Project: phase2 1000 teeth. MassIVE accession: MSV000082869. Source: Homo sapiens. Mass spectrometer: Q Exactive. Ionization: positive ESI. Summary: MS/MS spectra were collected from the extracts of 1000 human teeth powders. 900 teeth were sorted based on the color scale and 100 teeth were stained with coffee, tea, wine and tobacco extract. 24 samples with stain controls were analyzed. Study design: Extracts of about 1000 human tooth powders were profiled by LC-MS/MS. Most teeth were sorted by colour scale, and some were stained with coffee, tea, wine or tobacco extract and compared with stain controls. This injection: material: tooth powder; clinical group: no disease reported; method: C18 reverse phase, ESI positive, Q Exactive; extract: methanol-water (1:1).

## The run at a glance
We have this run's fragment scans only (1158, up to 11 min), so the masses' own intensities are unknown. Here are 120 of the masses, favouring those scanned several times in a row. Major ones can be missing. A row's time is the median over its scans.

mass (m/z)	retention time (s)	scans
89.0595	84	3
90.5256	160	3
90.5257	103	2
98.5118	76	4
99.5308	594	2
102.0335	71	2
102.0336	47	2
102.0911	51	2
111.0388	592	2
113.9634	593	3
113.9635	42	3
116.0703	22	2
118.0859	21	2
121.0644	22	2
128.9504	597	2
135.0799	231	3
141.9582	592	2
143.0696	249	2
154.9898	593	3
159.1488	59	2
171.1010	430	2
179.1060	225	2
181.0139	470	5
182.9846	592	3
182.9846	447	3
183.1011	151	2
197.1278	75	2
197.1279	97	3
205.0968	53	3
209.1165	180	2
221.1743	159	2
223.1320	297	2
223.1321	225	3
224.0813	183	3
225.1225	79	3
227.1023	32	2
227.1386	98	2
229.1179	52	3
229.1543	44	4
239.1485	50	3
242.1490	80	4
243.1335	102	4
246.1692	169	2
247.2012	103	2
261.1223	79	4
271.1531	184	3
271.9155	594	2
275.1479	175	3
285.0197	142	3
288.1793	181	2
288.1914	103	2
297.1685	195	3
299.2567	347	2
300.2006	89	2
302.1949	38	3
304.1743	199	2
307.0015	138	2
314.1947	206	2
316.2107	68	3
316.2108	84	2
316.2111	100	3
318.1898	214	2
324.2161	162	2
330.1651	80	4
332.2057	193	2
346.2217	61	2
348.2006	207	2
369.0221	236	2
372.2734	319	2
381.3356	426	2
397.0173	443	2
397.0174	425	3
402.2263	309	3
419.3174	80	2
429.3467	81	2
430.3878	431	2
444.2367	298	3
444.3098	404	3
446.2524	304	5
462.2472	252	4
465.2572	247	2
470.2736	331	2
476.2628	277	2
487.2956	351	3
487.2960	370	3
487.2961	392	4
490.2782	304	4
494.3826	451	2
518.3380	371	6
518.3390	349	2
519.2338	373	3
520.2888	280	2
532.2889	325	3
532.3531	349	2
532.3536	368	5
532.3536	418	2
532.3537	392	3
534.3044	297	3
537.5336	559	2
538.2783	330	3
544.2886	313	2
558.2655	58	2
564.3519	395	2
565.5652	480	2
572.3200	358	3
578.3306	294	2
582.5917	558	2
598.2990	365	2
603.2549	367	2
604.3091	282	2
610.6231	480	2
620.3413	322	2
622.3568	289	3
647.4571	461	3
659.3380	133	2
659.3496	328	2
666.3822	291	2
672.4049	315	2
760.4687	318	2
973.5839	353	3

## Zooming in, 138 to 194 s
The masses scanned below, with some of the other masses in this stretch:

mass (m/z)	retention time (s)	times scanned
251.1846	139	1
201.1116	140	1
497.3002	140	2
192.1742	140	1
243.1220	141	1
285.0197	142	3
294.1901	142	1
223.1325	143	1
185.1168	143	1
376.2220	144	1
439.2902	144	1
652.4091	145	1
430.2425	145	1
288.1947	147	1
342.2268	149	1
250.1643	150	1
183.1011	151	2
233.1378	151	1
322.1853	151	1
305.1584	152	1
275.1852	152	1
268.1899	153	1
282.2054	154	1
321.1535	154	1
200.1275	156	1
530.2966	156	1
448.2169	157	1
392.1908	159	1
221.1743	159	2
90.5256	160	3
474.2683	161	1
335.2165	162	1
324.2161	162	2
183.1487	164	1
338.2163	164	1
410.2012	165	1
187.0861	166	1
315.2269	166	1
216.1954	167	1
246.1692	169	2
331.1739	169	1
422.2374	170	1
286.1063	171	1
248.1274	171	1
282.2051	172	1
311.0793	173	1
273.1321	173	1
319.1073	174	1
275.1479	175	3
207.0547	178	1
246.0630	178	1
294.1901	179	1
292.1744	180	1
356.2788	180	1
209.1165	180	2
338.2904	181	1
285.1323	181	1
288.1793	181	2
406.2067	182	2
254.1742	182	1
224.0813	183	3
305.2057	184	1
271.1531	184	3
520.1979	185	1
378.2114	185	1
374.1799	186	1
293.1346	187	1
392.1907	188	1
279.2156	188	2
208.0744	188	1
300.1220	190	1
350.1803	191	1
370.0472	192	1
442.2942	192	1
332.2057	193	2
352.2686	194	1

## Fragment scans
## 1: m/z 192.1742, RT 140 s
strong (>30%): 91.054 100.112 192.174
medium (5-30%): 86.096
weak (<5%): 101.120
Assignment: [M]+ of C13H22N; a weak lead is Benzyl-triethylammonium, CC[N+](CC)(CC)Cc1ccccc1 or something close to it.
Fragment ions: 86.096 = C5H12N+; 91.054 = C7H7+; 100.112 = C6H14N+ loss of C7H8; 192.174 = precursor
Candidates for C13H22N [M]+, with the chance of each: Benzyl-triethylammonium, CC[N+](CC)(CC)Cc1ccccc1, p=0.47; other, p=0.53

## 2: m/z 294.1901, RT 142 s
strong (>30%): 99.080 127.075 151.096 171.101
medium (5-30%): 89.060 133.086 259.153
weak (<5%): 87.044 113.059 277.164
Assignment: C13H28NO6+; most likely C13H24O6 as [M+NH4]+. No structure assigned.
Fragment ions: 89.060 = C4H9O2+; 99.080 = C6H11O+; 113.059 = C6H9O2+; 127.075 = C7H11O2+; 133.086 = C6H13O3+; 151.096 = C6H15O4+; 259.153 = C13H23O5+ loss of H2O + NH3
Candidates for C13H24O6 [M+NH4]+, with the chance of each: CC(=O)CCCCC(=O)OCCOCCOCCO (in silico), p=0.17; other, p=0.83

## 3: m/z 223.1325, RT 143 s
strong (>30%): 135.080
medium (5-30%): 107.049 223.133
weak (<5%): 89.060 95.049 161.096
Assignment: Ion formula C13H19O3+; adduct and structure open.
Fragment ions: 107.049 = C7H7O+; 135.080 = C9H11O+ loss of C4H8O2; 223.133 = precursor

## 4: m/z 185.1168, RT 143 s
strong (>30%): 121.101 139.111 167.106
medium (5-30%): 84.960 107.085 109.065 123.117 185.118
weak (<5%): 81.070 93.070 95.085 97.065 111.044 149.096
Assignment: Ion formula C10H17O3+; adduct and structure open.
Fragment ions: 81.070 = C6H9+; 93.070 = C7H9+ loss of C3H8O3; 97.065 = C6H9O+ loss of C4H8O2; 107.085 = C8H11+ loss of C2H6O3; 109.065 = C7H9O+ loss of C3H8O2; 121.101 = C9H13+ loss of CH2O2 + H2O; 123.117 = C9H15+ loss of CH2O3; 139.111 = C9H15O+ loss of CH2O2; 167.106 = C10H15O2+ loss of H2O; 185.118 = precursor

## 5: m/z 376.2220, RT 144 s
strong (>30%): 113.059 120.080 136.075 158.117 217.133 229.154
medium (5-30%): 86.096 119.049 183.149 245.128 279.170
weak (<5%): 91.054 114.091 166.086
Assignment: Candidate ion formulas, none certain: C20H30N3O4+, score 0.54. If right, neutral C20H29N3O4, [M+H]+. Assuming C20H30N3O4+: assigned ions: 279.170 C15H23N2O3+, 245.128 C14H17N2O2+, 229.154 C11H21N2O3+, 217.133 C13H17N2O+, 183.149 C10H19N2O+, 166.086 C9H12NO2+, 158.117 C8H16NO2+, 136.075 C8H10NO+, 120.080 C8H10N+, 119.049 C8H7O+, 114.091 C6H12NO+, 113.059 C6H9O2+, 91.054 C7H7+, 86.096 C5H12N+.

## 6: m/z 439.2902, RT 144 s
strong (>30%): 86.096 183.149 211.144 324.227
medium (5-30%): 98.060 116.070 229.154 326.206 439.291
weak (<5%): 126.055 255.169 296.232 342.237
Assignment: C22H39N4O5+; most likely C22H38N4O5 as [M+H]+. No structure assigned. Class: Polypeptides.
Fragment ions: 86.096 = C5H12N+; 98.060 = C5H8NO+; 116.070 = C5H10NO2+; 126.055 = C6H8NO2+; 183.149 = C10H19N2O+; 211.144 = C11H19N2O2+; 229.154 = C11H21N2O3+; 324.227 = C17H30N3O3+; 326.206 = C16H28N3O4+; 439.291 = precursor
Candidates for C22H38N4O5 [M+H]+, with the chance of each: CC(C)CC(N)C(=O)N1CCCC1C(=O)NC(CC(C)C)C(=O)N1CCCC1C(=O)O (in silico), p=0.07; CCC(C)C(N)C(=O)N1CCCC1C(=O)NC(CC(C)C)C(=O)N1CCCC1C(=O)O (in silico), p=0.04; CCC(C)C(NC(=O)C1CCCN1C(=O)C(N)CC(C)C)C(=O)N1CCCC1C(=O)O (in silico), p=0.03; other, p=0.86

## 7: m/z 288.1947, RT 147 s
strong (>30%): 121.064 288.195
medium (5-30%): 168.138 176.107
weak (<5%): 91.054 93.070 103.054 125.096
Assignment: Ion formula C18H26NO2+; adduct and structure open.
Fragment ions: 121.064 = C8H9O+; 168.138 = C10H18NO+; 176.107 = C11H14NO+; 288.195 = precursor

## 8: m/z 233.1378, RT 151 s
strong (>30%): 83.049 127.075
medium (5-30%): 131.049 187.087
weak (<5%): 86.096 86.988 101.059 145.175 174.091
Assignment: C11H21O5+; most likely C11H20O5 as [M+H]+. No structure assigned.
Fragment ions: 83.049 = C5H7O+; 127.075 = C7H11O2+; 131.049 = C9H7O+
Candidates for C11H20O5 [M+H]+, with the chance of each: 2-[2-(2-hydroxyethoxy)ethoxy]ethyl 3-methylbut-2-enoate, CC(C)=CC(=O)OCCOCCOCCO, p=0.28; 2-[2-(2-hydroxyethoxy)ethoxy]ethyl 2-methylbut-2-enoate, CC=C(C)C(=O)OCCOCCOCCO, p=0.18; other, p=0.54

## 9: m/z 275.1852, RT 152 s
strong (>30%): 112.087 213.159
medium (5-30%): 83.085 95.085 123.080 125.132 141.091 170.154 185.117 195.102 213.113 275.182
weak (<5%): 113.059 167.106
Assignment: Tentative composition C15H23N4O+. A better scan would help confirm this.
Fragment ions: 83.085 = C6H11+; 95.085 = C7H11+; 112.087 = C5H10N3+; 123.080 = C8H11O+; 125.132 = C9H17+; 170.154 = C10H20NO+; 213.113 = C12H13N4+
Candidates for C15H22N4O [M+H]+, with the chance of each: CNC(=N)NCCCCNC(=O)C=Cc1ccccc1 (in silico), p=0.12; other, p=0.88

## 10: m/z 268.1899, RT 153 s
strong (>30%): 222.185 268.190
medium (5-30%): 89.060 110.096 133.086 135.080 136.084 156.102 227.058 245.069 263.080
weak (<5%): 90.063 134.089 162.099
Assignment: C15H26NO3+; most likely C15H25NO3 as [M+H]+. No structure assigned.
Fragment ions: 110.096 = C7H12N+; 135.080 = C9H11O+; 156.102 = C8H14NO2+; 222.185 = C14H24NO+ loss of CH2O2; 268.190 = precursor

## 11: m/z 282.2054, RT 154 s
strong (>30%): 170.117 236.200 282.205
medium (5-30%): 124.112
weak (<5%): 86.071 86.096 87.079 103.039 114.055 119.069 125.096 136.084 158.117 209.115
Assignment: C16H28NO3+; most likely C16H27NO3 as [M+H]+. No structure assigned.
Fragment ions: 124.112 = C8H14N+; 125.096 = C8H13O+; 158.117 = C8H16NO2+; 170.117 = C9H16NO2+; 236.200 = C15H26NO+ loss of CH2O2; 282.205 = precursor
Candidates for C16H27NO3 [M+H]+, with the chance of each: O=C(O)C1CC2CCCCC2N1C1CCCCCC1O, p=0.14; CCCCCCC(=O)N1C(C(=O)O)CC2CCCCC21, p=0.05; other, p=0.81

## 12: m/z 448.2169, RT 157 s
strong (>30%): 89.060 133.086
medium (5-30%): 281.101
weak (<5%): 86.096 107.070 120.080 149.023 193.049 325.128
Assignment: Tentative composition C20H34NO10+.
Fragment ions: 89.060 = C4H9O2+; 133.086 = C6H13O3+

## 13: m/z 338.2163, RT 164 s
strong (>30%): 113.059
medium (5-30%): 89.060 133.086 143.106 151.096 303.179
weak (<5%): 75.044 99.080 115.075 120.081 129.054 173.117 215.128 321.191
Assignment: C15H32NO7+; most likely C15H28O7 as [M+NH4]+. No structure assigned.
Fragment ions: 89.060 = C4H9O2+; 113.059 = C6H9O2+; 133.086 = C6H13O3+; 143.106 = C8H15O2+; 151.096 = C6H15O4+; 303.179 = C15H27O6+ loss of H2O + NH3

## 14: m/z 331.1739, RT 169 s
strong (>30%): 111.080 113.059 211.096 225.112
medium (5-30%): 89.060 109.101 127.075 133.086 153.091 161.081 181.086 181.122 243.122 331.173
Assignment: Tentative composition C16H27O7+.
Fragment ions: 89.060 = C4H9O2+; 109.101 = C8H13+; 111.080 = C7H11O+; 113.059 = C6H9O2+; 127.075 = C7H11O2+; 133.086 = C6H13O3+; 153.091 = C9H13O2+; 161.081 = C7H13O4+; 181.086 = C10H13O3+; 181.122 = C11H17O2+; 211.096 = C11H15O4+; 225.112 = C12H17O4+; 243.122 = C12H19O5+ loss of C4H8O2; 331.173 = precursor

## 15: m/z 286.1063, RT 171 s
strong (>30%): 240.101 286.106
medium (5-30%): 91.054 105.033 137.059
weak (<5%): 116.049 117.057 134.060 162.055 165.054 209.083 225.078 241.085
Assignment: C16H16NO4+; most likely C16H15NO4 as [M+H]+. No structure assigned.
Fragment ions: 91.054 = C7H7+; 105.033 = C7H5O+; 134.060 = C8H8NO+; 137.059 = C8H9O2+; 162.055 = C9H8NO2+; 240.101 = C15H14NO2+ loss of CH2O2; 286.106 = precursor
Candidates for C16H15NO4 [M+H]+, with the chance of each: 2-(2-amino-3-benzoyl-5-methoxyphenyl)acetic acid, COc1cc(CC(=O)O)c(N)c(C(=O)c2ccccc2)c1, p=0.06; COc1ccc(C(=NCC(=O)O)c2ccccc2)c(O)c1 (in silico), p=0.05; other, p=0.89

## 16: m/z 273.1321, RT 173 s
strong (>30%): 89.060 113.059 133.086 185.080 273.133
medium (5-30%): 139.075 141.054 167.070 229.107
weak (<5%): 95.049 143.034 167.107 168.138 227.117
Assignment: Tentative composition C13H21O6+. Another ion of the same compound would help confirm this.
Fragment ions: 89.060 = C4H9O2+; 113.059 = C6H9O2+; 133.086 = C6H13O3+; 139.075 = C8H11O2+; 141.054 = C7H9O3+; 167.070 = C9H11O3+; 185.080 = C9H13O4+ loss of C4H8O2; 229.107 = C11H17O5+ loss of C2H4O; 273.133 = precursor

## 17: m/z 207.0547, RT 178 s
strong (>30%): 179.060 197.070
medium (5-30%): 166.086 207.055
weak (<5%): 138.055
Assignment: [M+H-H2O]+ of C13H8N2O2, probably phenazine-1-carboxylic acid, O=C(O)c1cccc2nc3ccccc3nc12.
Fragment ions: 179.060 = C12H7N2+ loss of CO; 207.055 = precursor
Candidates for C13H8N2O2 [M+H-H2O]+, with the chance of each: phenazine-1-carboxylic acid, O=C(O)c1cccc2nc3ccccc3nc12, p=0.87; other, p=0.13

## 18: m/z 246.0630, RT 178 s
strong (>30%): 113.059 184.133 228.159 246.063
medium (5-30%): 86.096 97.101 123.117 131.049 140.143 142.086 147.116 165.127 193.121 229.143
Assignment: Small ions: 142.086 C7H12NO2+, 113.059 C6H9O2+, 97.101 C7H13+, 86.096 C5H12N+. Often a marker: 86.096 (leucine or isoleucine immonium); isomers are possible.

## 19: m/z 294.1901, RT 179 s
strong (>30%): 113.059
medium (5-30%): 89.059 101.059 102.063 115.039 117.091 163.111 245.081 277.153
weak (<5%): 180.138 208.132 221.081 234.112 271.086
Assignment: Small ions: 117.091 C6H13O2+, 101.059 C5H9O2+, 89.059 C4H9O2+. Candidate ion formulas, none certain: C13H28NO6+, score 0.29.

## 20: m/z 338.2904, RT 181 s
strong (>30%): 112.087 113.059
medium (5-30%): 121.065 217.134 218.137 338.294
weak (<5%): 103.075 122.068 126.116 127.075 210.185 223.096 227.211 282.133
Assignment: Small ions: 121.065 C8H9O+, 113.059 C6H9O2+, 112.087 C5H10N3+.

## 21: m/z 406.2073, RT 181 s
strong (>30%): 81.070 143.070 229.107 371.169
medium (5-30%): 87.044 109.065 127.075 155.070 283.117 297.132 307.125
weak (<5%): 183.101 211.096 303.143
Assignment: Mass differences fit H2O + NH3 to 371.169. Small ions: 155.070 C8H11O3+, 143.070 C7H11O3+, 127.075 C7H11O2+, 109.065 C7H9O+, 87.044 C4H7O2+, 81.070 C6H9+. Candidate ion formulas, none certain: C18H32NO9+, score 0.33.

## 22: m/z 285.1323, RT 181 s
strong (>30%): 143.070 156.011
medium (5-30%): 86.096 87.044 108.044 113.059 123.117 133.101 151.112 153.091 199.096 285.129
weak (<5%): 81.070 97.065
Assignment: The ion at 143.070 would be the monomer if this is a proton-bound dimer. Small ions: 151.112 C10H15O+, 143.070 C7H11O3+, 133.101 C10H13+, 123.117 C9H15+, 113.059 C6H9O2+, 108.044 C6H6NO+, 87.044 C4H7O2+, 86.096 C5H12N+. Often a marker: 86.096 (leucine or isoleucine immonium); isomers are possible.

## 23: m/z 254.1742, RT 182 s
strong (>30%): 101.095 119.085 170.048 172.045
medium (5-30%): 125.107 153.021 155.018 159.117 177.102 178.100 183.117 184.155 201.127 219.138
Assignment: C14H24NO3+; most likely C14H20O3 as [M+NH4]+. No structure assigned.

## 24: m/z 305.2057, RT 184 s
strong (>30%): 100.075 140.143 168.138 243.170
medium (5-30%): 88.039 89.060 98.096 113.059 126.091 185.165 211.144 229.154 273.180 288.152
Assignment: Tentative composition C14H29N2O5+.
Fragment ions: 88.039 = C3H6NO2+; 89.060 = C4H9O2+; 98.096 = C6H12N+; 100.075 = C5H10NO+; 113.059 = C6H9O2+; 126.091 = C7H12NO+; 140.143 = C9H18N+; 168.138 = C10H18NO+; 185.165 = C10H21N2O+; 211.144 = C11H19N2O2+; 229.154 = C11H21N2O3+ loss of C3H8O2; 243.170 = C12H23N2O3+ loss of C2H6O2; 273.180 = C13H25N2O4+ loss of CH4O

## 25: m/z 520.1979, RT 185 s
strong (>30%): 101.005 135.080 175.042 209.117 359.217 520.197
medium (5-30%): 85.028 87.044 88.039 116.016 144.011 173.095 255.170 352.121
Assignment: Small ions: 135.080 C9H11O+, 88.039 C3H6NO2+, 87.044 C4H7O2+, 85.028 C4H5O2+.

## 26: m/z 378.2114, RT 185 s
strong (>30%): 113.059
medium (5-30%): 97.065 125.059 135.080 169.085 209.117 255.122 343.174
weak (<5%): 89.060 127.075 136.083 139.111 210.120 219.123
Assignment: C17H32NO8+; most likely C17H28O8 as [M+NH4]+. No structure assigned. A better scan would help confirm this.
Fragment ions: 97.065 = C6H9O+; 113.059 = C6H9O2+; 125.059 = C7H9O2+; 127.075 = C7H11O2+; 135.080 = C9H11O+; 169.085 = C9H13O3+; 343.174 = C17H27O7+ loss of H2O + NH3

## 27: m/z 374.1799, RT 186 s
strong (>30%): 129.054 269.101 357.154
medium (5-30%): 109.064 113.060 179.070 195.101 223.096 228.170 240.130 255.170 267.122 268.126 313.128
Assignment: C17H28NO8+; most likely C17H24O8 as [M+NH4]+. No structure assigned.
Fragment ions: 109.064 = C7H9O+; 113.060 = C6H9O2+; 129.054 = C6H9O3+; 179.070 = C10H11O3+; 195.101 = C11H15O3+; 223.096 = C12H15O4+; 267.122 = C14H19O5+; 269.101 = C13H17O6+; 313.128 = C15H21O7+ loss of C2H7NO; 357.154 = C17H25O8+ loss of NH3

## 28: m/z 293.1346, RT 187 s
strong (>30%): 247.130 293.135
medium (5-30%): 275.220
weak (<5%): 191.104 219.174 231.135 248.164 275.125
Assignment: Tentative composition C14H22NaO5+. Another ion of the same compound would help confirm this.
Fragment ions: 231.135 = C13H20NaO2+ loss of CH2O3; 247.130 = C13H20NaO3+ loss of CH2O2; 275.125 = C14H20NaO4+ loss of H2O; 293.135 = precursor

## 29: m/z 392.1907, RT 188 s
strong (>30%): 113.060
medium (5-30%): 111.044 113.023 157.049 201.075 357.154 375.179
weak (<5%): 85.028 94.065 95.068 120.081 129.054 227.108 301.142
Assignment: C17H30NO9+; most likely C17H26O9 as [M+NH4]+. No structure assigned.
Fragment ions: 111.044 = C6H7O2+; 113.023 = C5H5O3+; 113.060 = C6H9O2+; 157.049 = C7H9O4+; 201.075 = C9H13O5+; 357.154 = C17H25O8+ loss of H2O + NH3

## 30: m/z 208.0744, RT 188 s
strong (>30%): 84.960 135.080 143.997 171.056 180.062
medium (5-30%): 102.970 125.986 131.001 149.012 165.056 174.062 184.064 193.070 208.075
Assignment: Likely calcium adduct ion: CaC8H17O2Na+.

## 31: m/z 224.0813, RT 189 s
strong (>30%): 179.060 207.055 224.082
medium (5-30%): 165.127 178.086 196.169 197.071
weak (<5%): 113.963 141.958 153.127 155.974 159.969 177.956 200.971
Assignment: [M+H]+ of C13H9N3O, probably phenazine-1-carboxamide, NC(=O)c1cccc2nc3ccccc3nc12.
Fragment ions: 179.060 = C12H7N2+ loss of CH3NO; 197.071 = C12H9N2O+ loss of HCN; 207.055 = C13H7N2O+ loss of NH3; 224.082 = precursor
Candidates for C13H9N3O [M+H]+, with the chance of each: phenazine-1-carboxamide, NC(=O)c1cccc2nc3ccccc3nc12, p=0.84; other, p=0.16

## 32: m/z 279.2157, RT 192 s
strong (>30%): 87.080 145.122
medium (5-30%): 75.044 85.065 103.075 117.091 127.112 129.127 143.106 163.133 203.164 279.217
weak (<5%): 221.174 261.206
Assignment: C14H31O5+; most likely C14H30O5 as [M+H]+. No structure assigned. Class: Organooxygen compounds.
Fragment ions: 75.044 = C3H7O2+; 85.065 = C5H9O+; 87.080 = C5H11O+; 103.075 = C5H11O2+; 117.091 = C6H13O2+; 127.112 = C8H15O+; 129.127 = C8H17O+; 143.106 = C8H15O2+; 145.122 = C8H17O2+; 163.133 = C8H19O3+; 203.164 = C11H23O3+ loss of C3H8O2; 279.217 = precursor

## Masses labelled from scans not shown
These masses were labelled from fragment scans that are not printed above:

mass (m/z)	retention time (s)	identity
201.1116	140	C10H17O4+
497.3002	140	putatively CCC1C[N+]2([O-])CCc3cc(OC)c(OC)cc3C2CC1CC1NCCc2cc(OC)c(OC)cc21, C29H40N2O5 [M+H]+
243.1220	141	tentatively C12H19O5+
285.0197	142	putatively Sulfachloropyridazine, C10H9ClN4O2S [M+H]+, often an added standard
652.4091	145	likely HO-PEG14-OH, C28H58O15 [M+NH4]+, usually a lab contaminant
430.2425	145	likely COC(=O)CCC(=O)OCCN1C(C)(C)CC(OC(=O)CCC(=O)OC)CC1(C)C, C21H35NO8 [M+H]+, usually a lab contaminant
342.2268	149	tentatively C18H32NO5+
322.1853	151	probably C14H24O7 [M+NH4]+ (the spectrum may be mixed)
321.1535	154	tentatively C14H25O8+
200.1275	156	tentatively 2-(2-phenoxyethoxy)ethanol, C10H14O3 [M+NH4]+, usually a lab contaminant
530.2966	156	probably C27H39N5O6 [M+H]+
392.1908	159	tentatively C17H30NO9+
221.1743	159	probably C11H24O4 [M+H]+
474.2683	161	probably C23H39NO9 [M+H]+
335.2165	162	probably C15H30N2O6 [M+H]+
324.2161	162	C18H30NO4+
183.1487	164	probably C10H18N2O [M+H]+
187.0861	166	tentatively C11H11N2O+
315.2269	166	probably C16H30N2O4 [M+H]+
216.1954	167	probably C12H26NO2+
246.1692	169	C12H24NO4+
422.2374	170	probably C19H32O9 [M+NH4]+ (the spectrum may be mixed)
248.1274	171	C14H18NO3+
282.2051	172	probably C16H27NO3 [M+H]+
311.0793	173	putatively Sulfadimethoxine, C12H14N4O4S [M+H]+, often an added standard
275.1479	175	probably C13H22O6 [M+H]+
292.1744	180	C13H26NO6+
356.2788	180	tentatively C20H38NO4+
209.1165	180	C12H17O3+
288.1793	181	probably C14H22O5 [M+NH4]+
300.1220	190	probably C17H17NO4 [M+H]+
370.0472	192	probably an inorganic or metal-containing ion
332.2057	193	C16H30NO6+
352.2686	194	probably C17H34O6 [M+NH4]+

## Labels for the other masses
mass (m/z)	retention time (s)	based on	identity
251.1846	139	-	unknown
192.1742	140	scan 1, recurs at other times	tentatively Benzyl-triethylammonium or an isomer, C13H22N [M]+, usually a lab contaminant (perhaps background, or a peak's tail)
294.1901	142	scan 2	probably C13H24O6 [M+NH4]+
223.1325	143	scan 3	C13H19O3+
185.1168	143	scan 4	C10H17O3+
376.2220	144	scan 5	unknown
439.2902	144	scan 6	probably C22H38N4O5 [M+H]+
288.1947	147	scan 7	C18H26NO2+
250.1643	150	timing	probably [M+NH4]+ of the molecule that gives 233.1378 (C11H20O5)
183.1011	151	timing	probably [M+H]+ of the molecule that gives 200.1275 (tentatively 2-(2-phenoxyethoxy)ethanol), usually a lab contaminant
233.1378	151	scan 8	probably C11H20O5 [M+H]+
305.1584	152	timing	probably [M+H]+ of the molecule that gives 322.1853 (C14H24O7)
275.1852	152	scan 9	tentatively C15H23N4O+
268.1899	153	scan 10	probably C15H25NO3 [M+H]+
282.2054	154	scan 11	probably C16H27NO3 [M+H]+
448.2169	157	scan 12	tentatively C20H34NO10+
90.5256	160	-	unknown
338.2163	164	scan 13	probably C15H28O7 [M+NH4]+
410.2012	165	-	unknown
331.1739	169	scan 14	tentatively C16H27O7+
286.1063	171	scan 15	probably C16H15NO4 [M+H]+
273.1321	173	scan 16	tentatively C13H21O6+
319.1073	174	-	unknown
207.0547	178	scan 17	likely phenazine-1-carboxylic acid, C13H8N2O2 [M+H-H2O]+
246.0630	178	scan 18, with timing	probably [M+Na]+ of the molecule that gives 224.0813 (likely phenazine-1-carboxamide)
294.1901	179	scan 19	unknown
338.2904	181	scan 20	unknown
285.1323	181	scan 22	unknown
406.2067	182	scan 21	unknown
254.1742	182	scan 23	probably C14H20O3 [M+NH4]+
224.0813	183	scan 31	likely phenazine-1-carboxamide, C13H9N3O [M+H]+
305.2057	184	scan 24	tentatively C14H29N2O5+
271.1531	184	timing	probably [M+H]+ of the molecule that gives 288.1793 (C14H22O5)
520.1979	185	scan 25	unknown
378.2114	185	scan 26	probably C17H28O8 [M+NH4]+
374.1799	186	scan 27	probably C17H24O8 [M+NH4]+
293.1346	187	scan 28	tentatively C14H22NaO5+
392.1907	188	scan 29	probably C17H26O9 [M+NH4]+
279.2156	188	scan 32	probably C14H30O5 [M+H]+
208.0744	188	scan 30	probably a calcium adduct ion
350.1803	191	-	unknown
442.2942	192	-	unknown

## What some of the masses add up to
- At 151 s, 2 masses probably come from one molecule, C11H20O5: 233.1378 [M+H]+ and 250.1643 [M+NH4]+.
- At 151 s, 2 masses probably come from one molecule, C14H24O7: 322.1853 [M+NH4]+ and 305.1584 [M+H]+.
- At 156 s, 2 masses probably come from one molecule, tentatively 2-(2-phenoxyethoxy)ethanol (C10H14O3), usually a lab contaminant: 200.1275 [M+NH4]+ and 183.1011 [M+H]+.
- At 181 s, 2 masses probably come from one molecule, C14H22O5: 288.1793 [M+NH4]+ and 271.1531 [M+H]+.
- At 183 s, 2 masses probably come from one molecule, likely phenazine-1-carboxamide (C13H9N3O): 224.0813 [M+H]+ and 246.0630 [M+Na]+.